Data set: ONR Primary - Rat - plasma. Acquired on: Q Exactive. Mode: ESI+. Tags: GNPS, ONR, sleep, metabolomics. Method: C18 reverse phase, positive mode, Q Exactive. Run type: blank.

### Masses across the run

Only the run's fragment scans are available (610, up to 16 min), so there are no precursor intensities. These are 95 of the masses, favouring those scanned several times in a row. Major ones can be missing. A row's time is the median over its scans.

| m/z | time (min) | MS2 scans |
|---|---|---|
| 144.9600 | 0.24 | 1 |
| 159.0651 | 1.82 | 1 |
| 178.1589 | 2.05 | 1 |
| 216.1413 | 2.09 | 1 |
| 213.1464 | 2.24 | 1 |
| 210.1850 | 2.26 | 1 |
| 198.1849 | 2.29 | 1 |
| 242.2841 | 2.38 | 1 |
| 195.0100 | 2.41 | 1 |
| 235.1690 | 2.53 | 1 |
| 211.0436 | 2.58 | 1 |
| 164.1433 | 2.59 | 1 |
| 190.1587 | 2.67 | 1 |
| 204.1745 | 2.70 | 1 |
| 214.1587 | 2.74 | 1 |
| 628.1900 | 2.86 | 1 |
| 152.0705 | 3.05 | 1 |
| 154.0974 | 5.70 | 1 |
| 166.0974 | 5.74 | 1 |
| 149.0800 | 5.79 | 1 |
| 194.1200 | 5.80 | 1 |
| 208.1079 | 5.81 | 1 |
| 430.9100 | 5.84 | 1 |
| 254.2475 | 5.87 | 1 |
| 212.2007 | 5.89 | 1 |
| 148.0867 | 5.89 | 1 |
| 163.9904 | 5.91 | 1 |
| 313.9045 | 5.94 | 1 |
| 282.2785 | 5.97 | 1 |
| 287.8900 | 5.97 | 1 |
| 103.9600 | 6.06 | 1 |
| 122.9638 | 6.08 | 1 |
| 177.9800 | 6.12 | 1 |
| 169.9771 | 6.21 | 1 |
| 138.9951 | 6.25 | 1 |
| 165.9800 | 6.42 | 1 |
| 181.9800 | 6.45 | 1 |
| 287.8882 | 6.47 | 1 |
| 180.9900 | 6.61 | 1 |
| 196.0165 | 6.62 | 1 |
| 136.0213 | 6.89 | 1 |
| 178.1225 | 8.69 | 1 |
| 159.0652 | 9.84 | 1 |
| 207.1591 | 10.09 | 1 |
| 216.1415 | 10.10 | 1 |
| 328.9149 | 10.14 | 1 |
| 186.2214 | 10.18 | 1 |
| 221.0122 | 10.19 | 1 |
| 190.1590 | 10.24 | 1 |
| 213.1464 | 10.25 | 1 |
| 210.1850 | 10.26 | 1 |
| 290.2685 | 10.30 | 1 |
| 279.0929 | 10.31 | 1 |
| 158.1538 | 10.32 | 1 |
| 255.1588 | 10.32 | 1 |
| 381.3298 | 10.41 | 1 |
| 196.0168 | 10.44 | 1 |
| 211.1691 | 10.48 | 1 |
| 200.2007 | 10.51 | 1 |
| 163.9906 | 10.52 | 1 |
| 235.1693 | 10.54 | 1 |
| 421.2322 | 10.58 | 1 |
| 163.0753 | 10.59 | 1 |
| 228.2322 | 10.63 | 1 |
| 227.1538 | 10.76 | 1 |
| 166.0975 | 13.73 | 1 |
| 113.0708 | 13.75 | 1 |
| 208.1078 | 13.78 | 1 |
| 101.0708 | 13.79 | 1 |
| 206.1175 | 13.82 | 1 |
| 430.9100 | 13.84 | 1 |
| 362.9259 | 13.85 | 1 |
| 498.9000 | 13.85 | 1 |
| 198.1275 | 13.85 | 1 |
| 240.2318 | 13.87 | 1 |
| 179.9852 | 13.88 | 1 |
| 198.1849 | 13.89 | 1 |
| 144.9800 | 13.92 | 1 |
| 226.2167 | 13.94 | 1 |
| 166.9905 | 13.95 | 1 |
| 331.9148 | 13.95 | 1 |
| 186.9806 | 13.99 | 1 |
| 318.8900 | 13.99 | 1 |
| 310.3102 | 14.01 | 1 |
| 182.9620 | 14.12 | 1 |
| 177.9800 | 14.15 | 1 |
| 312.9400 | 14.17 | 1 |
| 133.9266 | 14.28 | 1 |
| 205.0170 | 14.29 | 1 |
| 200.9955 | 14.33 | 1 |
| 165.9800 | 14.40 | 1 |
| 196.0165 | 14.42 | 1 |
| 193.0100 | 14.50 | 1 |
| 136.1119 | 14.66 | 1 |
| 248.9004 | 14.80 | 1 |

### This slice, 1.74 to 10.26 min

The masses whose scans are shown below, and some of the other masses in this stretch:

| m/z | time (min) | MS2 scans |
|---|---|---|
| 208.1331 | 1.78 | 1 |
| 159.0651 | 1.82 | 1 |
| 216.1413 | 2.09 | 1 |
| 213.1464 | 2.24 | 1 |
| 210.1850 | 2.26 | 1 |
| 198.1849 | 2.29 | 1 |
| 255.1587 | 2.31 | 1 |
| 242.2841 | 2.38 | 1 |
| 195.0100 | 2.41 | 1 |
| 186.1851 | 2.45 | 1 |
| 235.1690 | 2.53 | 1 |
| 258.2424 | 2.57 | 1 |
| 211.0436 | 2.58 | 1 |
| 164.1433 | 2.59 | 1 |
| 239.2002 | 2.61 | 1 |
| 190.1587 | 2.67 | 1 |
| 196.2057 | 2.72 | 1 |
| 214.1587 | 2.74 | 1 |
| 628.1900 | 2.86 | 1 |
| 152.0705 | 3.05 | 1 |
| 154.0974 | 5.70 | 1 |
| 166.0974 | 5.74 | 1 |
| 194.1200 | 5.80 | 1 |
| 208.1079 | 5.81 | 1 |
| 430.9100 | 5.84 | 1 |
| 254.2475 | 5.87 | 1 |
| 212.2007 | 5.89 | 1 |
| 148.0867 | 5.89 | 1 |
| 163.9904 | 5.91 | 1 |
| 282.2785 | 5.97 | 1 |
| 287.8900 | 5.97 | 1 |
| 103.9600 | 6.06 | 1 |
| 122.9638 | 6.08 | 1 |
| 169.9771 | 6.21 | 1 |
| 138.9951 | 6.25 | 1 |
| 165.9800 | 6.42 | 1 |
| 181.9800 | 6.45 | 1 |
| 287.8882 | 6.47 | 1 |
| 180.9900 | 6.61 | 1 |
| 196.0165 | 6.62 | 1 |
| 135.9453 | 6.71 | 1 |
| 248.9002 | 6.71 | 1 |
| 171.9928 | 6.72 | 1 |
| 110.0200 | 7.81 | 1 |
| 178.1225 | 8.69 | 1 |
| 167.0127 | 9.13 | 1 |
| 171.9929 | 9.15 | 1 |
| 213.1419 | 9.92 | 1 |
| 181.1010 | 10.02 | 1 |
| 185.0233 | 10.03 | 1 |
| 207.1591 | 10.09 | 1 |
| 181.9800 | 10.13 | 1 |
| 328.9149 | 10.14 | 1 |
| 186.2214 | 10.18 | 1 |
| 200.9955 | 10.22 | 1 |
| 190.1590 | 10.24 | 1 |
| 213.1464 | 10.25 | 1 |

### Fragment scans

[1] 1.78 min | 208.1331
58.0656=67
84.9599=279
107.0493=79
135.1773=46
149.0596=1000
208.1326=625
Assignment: Composition C12H18NO2+; not identified further. Estimated probability 0.99.
Peak assignments:
58.0656: C3H8N+
107.0493: C7H7O+
149.0596: C9H9O2+ loss of C3H9N
208.1326: C12H18NO2+ (precursor)

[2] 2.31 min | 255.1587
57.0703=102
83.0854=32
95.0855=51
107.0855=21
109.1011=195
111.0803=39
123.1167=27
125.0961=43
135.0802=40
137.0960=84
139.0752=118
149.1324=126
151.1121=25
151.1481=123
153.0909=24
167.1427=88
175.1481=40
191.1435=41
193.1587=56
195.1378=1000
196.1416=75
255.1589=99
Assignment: Ion C14H23O4+, likely [M+H]+ of C14H22O4; structure open. Estimated probability 0.91.
Peak assignments:
57.0703: C4H9+
95.0855: C7H11+
109.1011: C8H13+
125.0961: C8H13O+
135.0802: C9H11O+
137.0960: C9H13O+
139.0752: C8H11O2+
149.1324: C11H17+
151.1481: C11H19+
167.1427: C11H19O+ loss of C3H4O3
191.1435: C13H19O+ loss of CH2O2 + H2O
193.1587: C13H21O+ loss of CH2O3
195.1378: C12H19O2+ loss of C2H4O2
255.1589: C14H23O4+ (precursor)

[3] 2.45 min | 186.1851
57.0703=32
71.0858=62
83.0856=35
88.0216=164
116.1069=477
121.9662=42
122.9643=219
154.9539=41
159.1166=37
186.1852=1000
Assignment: Ion C11H24NO+, likely [M+H]+ of C11H23NO; structure open. Estimated probability 0.94.
Chance of each structure for C11H23NO [M+H]+:
CCC(C)CNC(=O)C(C)C(C)C (in silico) (0.12)
N-[(2S)-2-methylbutyl]hexanamide, CCCCCC(=O)NCC(C)CC (0.08)
3-methyl-N-(2-methylbutyl)pentanamide, CCC(C)CNC(=O)CC(C)CC (0.08)
N-pentylhexanamide, CCCCCNC(=O)CCCCC (0.07)
none of these (0.65)
Peak assignments:
57.0703: C4H9+
71.0858: C5H11+
83.0856: C6H11+
116.1069: C6H14NO+ loss of C5H10
186.1852: C11H24NO+ (precursor)

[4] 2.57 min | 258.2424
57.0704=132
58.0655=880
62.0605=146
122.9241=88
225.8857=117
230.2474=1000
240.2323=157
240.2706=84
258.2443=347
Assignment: Ion C15H32NO2+, likely [M+H]+ of C15H31NO2; structure open. Estimated probability 0.84.
Chance of each structure for C15H31NO2 [M+H]+:
CCCCCCCCCCCCN(C=O)CCO (in silico) (0.20)
none of these (0.80)
Peak assignments:
57.0704: C4H9+
58.0655: C3H8N+
62.0605: C2H8NO+
230.2474: C14H32NO+ loss of CO
240.2323: C15H30NO+ loss of H2O
258.2443: C15H32NO2+ (precursor)

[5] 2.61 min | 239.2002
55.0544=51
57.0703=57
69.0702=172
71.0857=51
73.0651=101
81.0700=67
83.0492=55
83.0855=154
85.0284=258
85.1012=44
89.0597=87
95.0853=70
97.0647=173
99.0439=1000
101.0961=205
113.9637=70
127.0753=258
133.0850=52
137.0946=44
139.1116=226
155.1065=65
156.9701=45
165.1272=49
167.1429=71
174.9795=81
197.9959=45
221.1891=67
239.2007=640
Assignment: Composition C15H27O2+; not identified further. Estimated probability 1.00.
Peak assignments:
55.0544: C4H7+
57.0703: C4H9+
69.0702: C5H9+
71.0857: C5H11+
73.0651: C4H9O+
81.0700: C6H9+
83.0492: C5H7O+
83.0855: C6H11+
85.0284: C4H5O2+
85.1012: C6H13+
95.0853: C7H11+
97.0647: C6H9O+
99.0439: C5H7O2+
101.0961: C6H13O+
127.0753: C7H11O2+
139.1116: C9H15O+
155.1065: C9H15O2+ loss of C6H12
165.1272: C11H17O+ loss of C4H10O
167.1429: C11H19O+ loss of C4H8O
221.1891: C15H25O+ loss of H2O
239.2007: C15H27O2+ (precursor)

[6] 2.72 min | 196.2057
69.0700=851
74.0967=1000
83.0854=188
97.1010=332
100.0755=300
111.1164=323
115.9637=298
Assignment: Composition C13H26N+; not identified further. Estimated probability 0.97.
Chance of each structure for C13H25N [M+H]+:
1,2-dimethyl-N-(3-methylbut-2-enyl)cyclohexan-1-amine, CC(C)=CCNC1(C)CCCCC1C (0.11)
Pumiliotoxin C, CCCC1CCC2C(C)CCCC2N1 (0.05)
none of these (0.84)
Peak assignments:
69.0700: C5H9+
74.0967: C4H12N+
83.0854: C6H11+
97.1010: C7H13+ loss of C6H13N
111.1164: C8H15+ loss of C5H11N

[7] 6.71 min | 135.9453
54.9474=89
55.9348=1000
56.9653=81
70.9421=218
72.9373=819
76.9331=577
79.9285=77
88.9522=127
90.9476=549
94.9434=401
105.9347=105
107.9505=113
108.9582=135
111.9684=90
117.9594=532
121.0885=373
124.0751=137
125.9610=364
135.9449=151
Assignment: Reads as inorganic or metal-containing ion. Estimated probability 0.80.

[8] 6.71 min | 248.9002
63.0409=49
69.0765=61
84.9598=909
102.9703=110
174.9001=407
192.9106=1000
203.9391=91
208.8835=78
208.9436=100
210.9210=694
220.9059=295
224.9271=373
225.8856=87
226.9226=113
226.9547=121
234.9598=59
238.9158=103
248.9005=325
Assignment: Reads as inorganic or metal-containing ion. Estimated probability 0.80.

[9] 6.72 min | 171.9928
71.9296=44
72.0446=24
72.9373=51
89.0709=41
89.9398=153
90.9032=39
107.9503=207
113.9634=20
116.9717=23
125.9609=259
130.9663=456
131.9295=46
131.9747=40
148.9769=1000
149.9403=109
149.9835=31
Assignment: Reads as inorganic or metal-containing ion. Estimated probability 0.80.

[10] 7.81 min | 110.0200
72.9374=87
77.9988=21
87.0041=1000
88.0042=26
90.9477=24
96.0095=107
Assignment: Reads as inorganic or metal-containing ion. Estimated probability 0.92.

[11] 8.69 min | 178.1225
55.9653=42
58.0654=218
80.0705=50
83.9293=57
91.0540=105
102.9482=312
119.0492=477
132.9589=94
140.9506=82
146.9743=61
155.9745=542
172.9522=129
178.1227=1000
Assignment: Composition C11H16NO+; not identified further.

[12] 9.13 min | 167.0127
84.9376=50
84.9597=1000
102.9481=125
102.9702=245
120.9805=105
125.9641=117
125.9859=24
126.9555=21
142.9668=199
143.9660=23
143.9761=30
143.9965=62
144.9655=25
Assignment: Reads as inorganic or metal-containing ion. Estimated probability 0.80.

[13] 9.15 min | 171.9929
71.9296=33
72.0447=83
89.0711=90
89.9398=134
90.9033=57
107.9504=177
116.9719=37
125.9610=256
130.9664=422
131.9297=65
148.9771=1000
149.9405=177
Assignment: Reads as inorganic or metal-containing ion. Estimated probability 0.80.

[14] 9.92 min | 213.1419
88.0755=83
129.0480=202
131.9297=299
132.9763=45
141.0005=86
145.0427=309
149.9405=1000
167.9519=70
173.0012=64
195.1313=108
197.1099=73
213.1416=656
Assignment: Neutral losses: H2O to 195.1313.

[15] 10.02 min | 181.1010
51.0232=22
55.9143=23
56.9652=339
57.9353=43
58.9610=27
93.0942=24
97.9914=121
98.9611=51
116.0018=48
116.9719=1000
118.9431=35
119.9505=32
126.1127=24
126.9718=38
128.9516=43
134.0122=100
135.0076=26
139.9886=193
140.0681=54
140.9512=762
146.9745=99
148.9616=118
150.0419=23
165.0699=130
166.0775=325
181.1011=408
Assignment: Best ion formula, uncertain: C14H13+. This spectrum alone may not be enough to confirm it. Much of the strong signal is not assigned to this ion.

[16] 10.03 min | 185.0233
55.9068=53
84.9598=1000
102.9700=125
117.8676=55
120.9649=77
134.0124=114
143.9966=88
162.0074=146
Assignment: Reads as calcium adduct ion (CaC5H9N2O3+). Estimated probability 0.93.

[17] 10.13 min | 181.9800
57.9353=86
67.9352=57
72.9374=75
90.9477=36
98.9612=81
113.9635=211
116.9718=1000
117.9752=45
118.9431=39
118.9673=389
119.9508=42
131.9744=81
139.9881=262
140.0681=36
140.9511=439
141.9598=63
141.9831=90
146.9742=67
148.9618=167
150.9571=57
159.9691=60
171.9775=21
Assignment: Reads as inorganic or metal-containing ion. Estimated probability 0.80.

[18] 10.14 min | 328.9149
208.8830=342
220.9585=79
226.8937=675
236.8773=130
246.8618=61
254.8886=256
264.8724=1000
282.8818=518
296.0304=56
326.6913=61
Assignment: Reads as inorganic or metal-containing ion. Estimated probability 0.80.

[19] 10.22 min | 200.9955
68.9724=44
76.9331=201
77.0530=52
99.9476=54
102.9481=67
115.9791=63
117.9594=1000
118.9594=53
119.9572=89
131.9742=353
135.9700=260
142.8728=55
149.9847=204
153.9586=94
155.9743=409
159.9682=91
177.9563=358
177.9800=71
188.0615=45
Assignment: Reads as inorganic or metal-containing ion. Estimated probability 0.80.

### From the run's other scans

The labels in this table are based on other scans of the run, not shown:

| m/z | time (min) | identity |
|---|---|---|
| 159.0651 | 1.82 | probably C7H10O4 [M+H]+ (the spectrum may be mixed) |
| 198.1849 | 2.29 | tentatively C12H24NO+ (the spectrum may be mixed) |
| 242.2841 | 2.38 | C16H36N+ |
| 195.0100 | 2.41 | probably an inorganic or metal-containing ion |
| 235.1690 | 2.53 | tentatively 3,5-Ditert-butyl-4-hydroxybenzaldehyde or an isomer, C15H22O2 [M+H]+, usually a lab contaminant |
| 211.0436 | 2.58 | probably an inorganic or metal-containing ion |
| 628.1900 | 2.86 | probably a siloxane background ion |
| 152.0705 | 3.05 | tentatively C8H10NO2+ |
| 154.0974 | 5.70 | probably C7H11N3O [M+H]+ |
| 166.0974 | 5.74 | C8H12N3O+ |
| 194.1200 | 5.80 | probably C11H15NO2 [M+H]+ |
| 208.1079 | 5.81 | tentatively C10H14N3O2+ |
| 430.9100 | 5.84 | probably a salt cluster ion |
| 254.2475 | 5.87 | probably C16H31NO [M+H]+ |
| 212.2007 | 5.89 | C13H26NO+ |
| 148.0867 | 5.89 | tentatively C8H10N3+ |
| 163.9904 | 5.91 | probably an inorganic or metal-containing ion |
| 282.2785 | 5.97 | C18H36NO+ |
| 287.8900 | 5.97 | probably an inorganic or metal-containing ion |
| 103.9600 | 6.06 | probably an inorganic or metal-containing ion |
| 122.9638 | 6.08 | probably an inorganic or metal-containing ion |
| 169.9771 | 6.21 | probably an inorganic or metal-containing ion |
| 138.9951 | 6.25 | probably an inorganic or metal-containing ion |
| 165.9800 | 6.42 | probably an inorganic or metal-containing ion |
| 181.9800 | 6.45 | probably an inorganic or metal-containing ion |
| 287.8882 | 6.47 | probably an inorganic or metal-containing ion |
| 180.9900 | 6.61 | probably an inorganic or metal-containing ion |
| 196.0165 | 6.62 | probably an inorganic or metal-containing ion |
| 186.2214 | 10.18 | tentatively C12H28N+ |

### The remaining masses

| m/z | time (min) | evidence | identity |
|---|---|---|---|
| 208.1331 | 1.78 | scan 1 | C12H18NO2+ |
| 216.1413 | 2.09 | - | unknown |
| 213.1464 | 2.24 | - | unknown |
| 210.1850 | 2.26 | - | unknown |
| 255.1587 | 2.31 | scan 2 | probably C14H22O4 [M+H]+ |
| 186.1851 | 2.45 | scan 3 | probably C11H23NO [M+H]+ |
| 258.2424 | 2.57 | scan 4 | probably C15H31NO2 [M+H]+ |
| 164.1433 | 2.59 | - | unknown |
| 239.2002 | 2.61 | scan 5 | C15H27O2+ |
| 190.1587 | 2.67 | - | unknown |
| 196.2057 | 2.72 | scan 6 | C13H26N+ |
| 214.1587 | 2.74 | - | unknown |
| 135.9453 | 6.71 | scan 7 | probably an inorganic or metal-containing ion |
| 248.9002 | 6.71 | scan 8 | probably an inorganic or metal-containing ion |
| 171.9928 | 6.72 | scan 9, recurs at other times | probably an inorganic or metal-containing ion (perhaps background, or a peak's tail) |
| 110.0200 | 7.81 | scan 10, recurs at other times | probably an inorganic or metal-containing ion (perhaps background, or a peak's tail) |
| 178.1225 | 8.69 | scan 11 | probably C11H16NO+ |
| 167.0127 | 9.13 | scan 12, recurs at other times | probably an inorganic or metal-containing ion (perhaps background, or a peak's tail) |
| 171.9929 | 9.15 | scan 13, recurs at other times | probably an inorganic or metal-containing ion (perhaps background, or a peak's tail) |
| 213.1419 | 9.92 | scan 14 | unknown |
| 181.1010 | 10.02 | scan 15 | tentatively C14H13+ (the spectrum may be mixed) |
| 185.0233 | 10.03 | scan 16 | probably a calcium adduct ion |
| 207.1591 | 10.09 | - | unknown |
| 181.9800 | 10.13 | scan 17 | probably an inorganic or metal-containing ion |
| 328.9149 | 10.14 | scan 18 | probably an inorganic or metal-containing ion |
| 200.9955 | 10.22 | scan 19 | probably an inorganic or metal-containing ion |
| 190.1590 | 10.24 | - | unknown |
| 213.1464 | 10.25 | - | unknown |